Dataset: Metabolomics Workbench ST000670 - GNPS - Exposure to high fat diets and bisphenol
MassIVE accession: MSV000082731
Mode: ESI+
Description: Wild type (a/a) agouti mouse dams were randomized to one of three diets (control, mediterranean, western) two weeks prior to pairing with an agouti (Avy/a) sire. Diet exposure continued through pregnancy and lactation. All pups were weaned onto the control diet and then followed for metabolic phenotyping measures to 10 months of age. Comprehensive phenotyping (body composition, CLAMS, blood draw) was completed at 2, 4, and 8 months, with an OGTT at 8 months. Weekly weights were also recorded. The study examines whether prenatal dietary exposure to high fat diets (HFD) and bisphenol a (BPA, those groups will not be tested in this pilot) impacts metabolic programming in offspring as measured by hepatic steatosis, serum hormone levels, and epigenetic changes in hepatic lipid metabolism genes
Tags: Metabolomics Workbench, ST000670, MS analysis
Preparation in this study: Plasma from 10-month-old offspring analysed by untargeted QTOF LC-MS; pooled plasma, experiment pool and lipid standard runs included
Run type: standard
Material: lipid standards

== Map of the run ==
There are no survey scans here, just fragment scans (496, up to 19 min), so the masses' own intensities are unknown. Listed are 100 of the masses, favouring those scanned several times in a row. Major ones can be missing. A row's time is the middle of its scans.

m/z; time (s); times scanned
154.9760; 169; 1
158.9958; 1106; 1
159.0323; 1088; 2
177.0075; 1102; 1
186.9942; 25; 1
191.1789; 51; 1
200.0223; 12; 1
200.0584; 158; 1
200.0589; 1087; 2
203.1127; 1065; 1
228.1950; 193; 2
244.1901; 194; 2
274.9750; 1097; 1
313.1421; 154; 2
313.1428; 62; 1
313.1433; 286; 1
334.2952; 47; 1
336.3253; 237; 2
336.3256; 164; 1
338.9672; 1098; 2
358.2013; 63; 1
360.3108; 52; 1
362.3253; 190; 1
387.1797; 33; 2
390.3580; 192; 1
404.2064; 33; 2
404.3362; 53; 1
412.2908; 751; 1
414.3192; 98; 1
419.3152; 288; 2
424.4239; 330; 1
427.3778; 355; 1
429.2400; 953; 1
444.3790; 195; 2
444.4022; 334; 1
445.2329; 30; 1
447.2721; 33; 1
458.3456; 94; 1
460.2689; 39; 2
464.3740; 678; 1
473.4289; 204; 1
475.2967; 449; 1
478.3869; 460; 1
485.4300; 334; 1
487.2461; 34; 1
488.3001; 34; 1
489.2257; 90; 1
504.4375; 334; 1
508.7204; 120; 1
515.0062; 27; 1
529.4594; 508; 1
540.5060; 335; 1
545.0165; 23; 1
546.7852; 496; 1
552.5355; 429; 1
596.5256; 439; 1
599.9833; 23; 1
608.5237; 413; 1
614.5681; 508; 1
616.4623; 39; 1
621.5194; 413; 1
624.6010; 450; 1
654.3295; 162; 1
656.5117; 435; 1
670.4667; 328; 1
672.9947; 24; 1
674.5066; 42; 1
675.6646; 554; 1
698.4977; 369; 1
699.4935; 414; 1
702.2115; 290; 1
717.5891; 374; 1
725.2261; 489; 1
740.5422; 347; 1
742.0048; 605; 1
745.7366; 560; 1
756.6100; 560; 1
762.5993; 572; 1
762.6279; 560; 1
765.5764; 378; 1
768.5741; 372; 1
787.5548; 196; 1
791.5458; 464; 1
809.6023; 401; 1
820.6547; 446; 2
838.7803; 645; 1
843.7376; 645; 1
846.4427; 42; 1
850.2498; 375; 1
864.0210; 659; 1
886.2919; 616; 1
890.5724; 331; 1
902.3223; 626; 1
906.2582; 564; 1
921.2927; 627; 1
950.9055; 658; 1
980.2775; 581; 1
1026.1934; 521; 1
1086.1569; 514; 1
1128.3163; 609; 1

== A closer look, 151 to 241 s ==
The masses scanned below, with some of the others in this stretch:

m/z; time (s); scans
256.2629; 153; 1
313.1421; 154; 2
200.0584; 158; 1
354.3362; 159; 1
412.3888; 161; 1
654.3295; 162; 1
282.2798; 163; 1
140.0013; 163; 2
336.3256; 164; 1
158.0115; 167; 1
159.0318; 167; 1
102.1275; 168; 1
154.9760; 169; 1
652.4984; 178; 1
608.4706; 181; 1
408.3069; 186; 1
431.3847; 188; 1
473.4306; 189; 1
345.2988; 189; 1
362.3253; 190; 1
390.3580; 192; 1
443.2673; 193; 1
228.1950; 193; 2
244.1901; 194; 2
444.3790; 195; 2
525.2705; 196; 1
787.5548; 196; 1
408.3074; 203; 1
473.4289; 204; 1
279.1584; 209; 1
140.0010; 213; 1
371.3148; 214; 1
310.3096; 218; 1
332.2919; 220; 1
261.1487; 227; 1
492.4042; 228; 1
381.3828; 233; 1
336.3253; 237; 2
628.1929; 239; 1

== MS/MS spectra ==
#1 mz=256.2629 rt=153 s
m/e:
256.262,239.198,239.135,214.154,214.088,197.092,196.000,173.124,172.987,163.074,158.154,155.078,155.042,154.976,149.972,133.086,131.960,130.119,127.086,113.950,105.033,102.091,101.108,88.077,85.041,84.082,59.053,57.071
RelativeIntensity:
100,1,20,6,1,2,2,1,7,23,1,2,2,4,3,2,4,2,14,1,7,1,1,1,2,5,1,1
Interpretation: Ion formula probably C16H34NO+. This spectrum alone may not be enough to confirm it.

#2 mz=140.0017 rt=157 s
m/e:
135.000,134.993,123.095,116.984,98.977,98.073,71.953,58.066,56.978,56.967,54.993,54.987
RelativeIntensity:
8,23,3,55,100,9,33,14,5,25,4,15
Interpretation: Likely inorganic or metal-containing ion. (p = 0.80)

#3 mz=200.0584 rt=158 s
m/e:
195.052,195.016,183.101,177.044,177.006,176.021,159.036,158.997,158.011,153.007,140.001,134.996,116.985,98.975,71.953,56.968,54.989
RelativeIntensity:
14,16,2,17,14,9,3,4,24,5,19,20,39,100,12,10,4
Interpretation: Probably not a sample metabolite as such: calcium adduct ion, CaC7H14NO3+. (p = 0.80)

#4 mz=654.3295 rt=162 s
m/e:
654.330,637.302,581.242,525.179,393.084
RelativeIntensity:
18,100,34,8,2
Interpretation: Tentatively CC(C)(C)c1ccc(OP2(=O)OCC3(CO2)COP(=O)(Oc2ccc(C(C)(C)C)cc2C(C)(C)C)OC3)c(C(C)(C)C)c1 (C33H50O8P2, [M+NH4]+). (p = 0.63).
Fragment ions: m/z 525.179 C25H35O8P2+ | m/z 581.242 C29H43O8P2+ | m/z 637.302 C33H51O8P2+ | m/z 654.330 C33H54NO8P2+ precursor
Ranked candidates for C33H50O8P2 [M+NH4]+: CC(C)(C)c1ccc(OP2(=O)OCC3(CO2)COP(=O)(Oc2ccc(C(C)(C)C)cc2C(C)(C)C)OC3)c(C(C)(C)C)c1: 0.63 | none of these: 0.37

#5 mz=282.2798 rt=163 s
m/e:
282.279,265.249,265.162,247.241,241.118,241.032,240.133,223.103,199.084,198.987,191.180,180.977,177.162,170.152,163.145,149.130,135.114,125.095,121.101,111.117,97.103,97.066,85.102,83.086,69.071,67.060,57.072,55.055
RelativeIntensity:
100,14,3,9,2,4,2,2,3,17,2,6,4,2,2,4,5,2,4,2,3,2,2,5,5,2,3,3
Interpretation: Ion formula probably C18H36NO+.

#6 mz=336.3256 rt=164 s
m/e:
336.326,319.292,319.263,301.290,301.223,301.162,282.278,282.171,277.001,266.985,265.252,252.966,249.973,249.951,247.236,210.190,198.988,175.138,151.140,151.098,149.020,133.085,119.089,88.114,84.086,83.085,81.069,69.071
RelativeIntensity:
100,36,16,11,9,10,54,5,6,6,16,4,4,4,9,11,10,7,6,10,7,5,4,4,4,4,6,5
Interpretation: Ion formula probably C22H42NO+.

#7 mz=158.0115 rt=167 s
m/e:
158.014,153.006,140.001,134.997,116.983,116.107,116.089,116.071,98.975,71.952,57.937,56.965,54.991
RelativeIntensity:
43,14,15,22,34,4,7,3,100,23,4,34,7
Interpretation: Likely inorganic or metal-containing ion. (p = 0.80)

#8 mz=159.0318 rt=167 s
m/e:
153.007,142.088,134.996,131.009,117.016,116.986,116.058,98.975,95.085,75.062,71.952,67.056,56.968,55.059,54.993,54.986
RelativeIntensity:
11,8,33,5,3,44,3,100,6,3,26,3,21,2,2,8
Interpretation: Likely inorganic or metal-containing ion. (p = 0.80)

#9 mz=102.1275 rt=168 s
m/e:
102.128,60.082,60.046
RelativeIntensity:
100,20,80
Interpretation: Ion formula probably C6H16N+.

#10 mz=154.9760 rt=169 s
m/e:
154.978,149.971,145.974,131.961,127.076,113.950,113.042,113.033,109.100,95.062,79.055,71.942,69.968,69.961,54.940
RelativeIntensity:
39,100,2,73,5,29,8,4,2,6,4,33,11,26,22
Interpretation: Likely inorganic or metal-containing ion. (p = 0.80)

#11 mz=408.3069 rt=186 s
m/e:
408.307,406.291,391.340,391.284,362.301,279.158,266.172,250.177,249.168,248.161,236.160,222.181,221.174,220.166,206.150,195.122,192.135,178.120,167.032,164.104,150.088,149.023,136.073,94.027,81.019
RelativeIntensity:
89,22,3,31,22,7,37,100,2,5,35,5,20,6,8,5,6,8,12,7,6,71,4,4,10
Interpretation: Ion formula probably C24H42NO4+. A better scan would help confirm this.

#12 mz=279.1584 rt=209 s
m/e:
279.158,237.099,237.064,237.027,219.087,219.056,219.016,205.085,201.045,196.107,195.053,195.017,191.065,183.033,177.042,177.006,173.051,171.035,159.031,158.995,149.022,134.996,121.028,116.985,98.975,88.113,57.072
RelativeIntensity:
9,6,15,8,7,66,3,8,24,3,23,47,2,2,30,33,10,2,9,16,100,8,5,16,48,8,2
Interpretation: Composition C16H23O4+; not identified further. May be an in-source fragment. Some main peaks are unassigned, so the spectrum may be mixed.

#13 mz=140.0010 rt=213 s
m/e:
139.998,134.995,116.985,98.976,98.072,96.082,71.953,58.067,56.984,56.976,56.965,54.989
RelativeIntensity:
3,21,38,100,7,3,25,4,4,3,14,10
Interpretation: Likely inorganic or metal-containing ion. (p = 0.80)

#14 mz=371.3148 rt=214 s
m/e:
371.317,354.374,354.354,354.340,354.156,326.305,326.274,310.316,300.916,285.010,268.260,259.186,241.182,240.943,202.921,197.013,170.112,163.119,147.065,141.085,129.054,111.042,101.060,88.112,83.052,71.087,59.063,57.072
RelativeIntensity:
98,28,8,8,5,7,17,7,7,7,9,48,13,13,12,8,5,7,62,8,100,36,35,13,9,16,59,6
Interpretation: Composition C22H43O4+; not identified further. A better scan would help confirm this.

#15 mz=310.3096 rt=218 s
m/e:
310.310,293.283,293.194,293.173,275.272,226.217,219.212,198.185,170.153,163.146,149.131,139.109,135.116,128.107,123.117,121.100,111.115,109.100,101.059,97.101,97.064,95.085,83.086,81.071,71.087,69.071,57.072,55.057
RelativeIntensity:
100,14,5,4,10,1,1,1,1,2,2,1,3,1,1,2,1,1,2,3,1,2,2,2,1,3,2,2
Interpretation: Composition C20H40NO+; not identified further. (p = 0.98).
Fragment ions: m/z 81.071 C6H9+ | m/z 83.086 C6H11+ | m/z 95.085 C7H11+ | m/z 97.064 C6H9O+ | m/z 97.101 C7H13+ | m/z 109.100 C8H13+ | m/z 111.115 C8H15+ | m/z 121.100 C9H13+ | m/z 123.117 C9H15+ | m/z 128.107 C7H14NO+ | m/z 135.116 C10H15+ | m/z 149.131 C11H17+ | m/z 163.146 C12H19+ | m/z 170.153 C10H20NO+ | m/z 198.185 C12H24NO+ | m/z 226.217 C14H28NO+ | m/z 275.272 C20H35+ | m/z 293.283 C20H37O+ | m/z 310.310 C20H40NO+ precursor

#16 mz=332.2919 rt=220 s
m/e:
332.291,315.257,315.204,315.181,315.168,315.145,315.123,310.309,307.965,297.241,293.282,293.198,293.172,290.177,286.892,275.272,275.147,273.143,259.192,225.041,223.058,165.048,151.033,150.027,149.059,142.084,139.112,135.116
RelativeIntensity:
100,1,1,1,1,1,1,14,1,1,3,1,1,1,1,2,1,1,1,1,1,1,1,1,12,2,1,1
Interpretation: Ion formula probably C20H39NNaO+.

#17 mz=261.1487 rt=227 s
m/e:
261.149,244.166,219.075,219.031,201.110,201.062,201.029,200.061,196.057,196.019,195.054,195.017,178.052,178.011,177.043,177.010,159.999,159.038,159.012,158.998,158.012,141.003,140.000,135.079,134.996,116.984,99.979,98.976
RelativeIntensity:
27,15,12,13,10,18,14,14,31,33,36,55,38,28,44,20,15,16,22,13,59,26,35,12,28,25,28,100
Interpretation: Composition C16H21O3+; not identified further. This ion alone may not settle the call. Some main peaks are unassigned, so the spectrum may be mixed.

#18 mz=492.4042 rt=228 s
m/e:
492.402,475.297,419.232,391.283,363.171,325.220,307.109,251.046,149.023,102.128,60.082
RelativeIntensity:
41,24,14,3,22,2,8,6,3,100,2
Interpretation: Ion formula probably C30H54NO4+. A better scan would help confirm this. (p = 0.78).
Fragment ions: m/z 102.128 C6H16N+ | m/z 492.402 C30H54NO4+ precursor

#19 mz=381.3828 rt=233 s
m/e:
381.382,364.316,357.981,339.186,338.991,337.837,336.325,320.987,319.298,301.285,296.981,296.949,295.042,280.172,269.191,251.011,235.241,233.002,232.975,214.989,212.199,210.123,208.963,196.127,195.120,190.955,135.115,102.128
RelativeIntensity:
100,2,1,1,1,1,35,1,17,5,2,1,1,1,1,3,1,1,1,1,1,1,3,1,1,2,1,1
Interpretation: Composition C24H49N2O+; not identified further. A better scan would help confirm this. (p = 0.95).
Fragment ions: m/z 336.325 C22H42NO+ | m/z 381.382 C24H49N2O+ precursor

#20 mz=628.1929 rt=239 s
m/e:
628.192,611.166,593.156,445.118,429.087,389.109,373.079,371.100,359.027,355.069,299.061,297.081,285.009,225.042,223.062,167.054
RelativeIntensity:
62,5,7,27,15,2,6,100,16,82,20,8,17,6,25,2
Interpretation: Likely siloxane background ion. (p = 0.95)

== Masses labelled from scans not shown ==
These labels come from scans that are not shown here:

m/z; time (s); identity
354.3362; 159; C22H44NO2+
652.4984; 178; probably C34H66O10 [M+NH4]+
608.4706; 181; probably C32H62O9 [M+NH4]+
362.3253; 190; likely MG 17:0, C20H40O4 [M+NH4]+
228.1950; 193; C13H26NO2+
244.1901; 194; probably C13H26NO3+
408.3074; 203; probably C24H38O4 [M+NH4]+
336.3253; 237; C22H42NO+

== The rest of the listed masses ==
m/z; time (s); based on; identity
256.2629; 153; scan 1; tentatively C16H34NO+
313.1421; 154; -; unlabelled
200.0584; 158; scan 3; probably a calcium adduct ion
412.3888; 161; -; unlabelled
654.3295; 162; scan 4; tentatively CC(C)(C)c1ccc(OP2(=O)OCC3(CO2)COP(=O)(Oc2ccc(C(C)(C)C)cc2C(C)(C)C)OC3)c(C(C)(C)C)c1, C33H50O8P2 [M+NH4]+, usually a lab contaminant
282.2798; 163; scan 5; tentatively C18H36NO+
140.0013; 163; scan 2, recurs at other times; probably an inorganic or metal-containing ion (perhaps background, or a peak's tail)
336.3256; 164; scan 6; tentatively C22H42NO+
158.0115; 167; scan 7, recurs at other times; probably an inorganic or metal-containing ion (perhaps background, or a peak's tail)
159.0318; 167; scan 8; probably an inorganic or metal-containing ion
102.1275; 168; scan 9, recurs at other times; tentatively C6H16N+ (perhaps background, or a peak's tail)
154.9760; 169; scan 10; probably an inorganic or metal-containing ion
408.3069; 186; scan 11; tentatively C24H42NO4+
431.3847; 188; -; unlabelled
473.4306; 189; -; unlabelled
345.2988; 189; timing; probably [M+H]+ of the molecule that gives 362.3253 (likely MG 17:0)
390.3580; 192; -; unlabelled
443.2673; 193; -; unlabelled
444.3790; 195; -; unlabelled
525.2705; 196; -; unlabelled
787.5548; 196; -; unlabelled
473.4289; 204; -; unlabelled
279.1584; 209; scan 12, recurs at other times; probably C16H23O4+ (the spectrum may be mixed) (perhaps background, or a peak's tail)
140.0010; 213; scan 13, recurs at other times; probably an inorganic or metal-containing ion (perhaps background, or a peak's tail)
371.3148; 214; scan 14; probably C22H43O4+
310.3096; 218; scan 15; C20H40NO+
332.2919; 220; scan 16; tentatively C20H39NNaO+
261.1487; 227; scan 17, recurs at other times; probably C16H21O3+ (the spectrum may be mixed) (perhaps background, or a peak's tail)
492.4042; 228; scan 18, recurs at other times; tentatively C30H54NO4+ (perhaps background, or a peak's tail)
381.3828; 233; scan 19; probably C24H49N2O+
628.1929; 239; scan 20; probably a siloxane background ion

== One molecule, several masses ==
- At 190 s, 2 masses probably come from one molecule, likely MG 17:0 (C20H40O4): 362.3253 [M+NH4]+ and 345.2988 [M+H]+.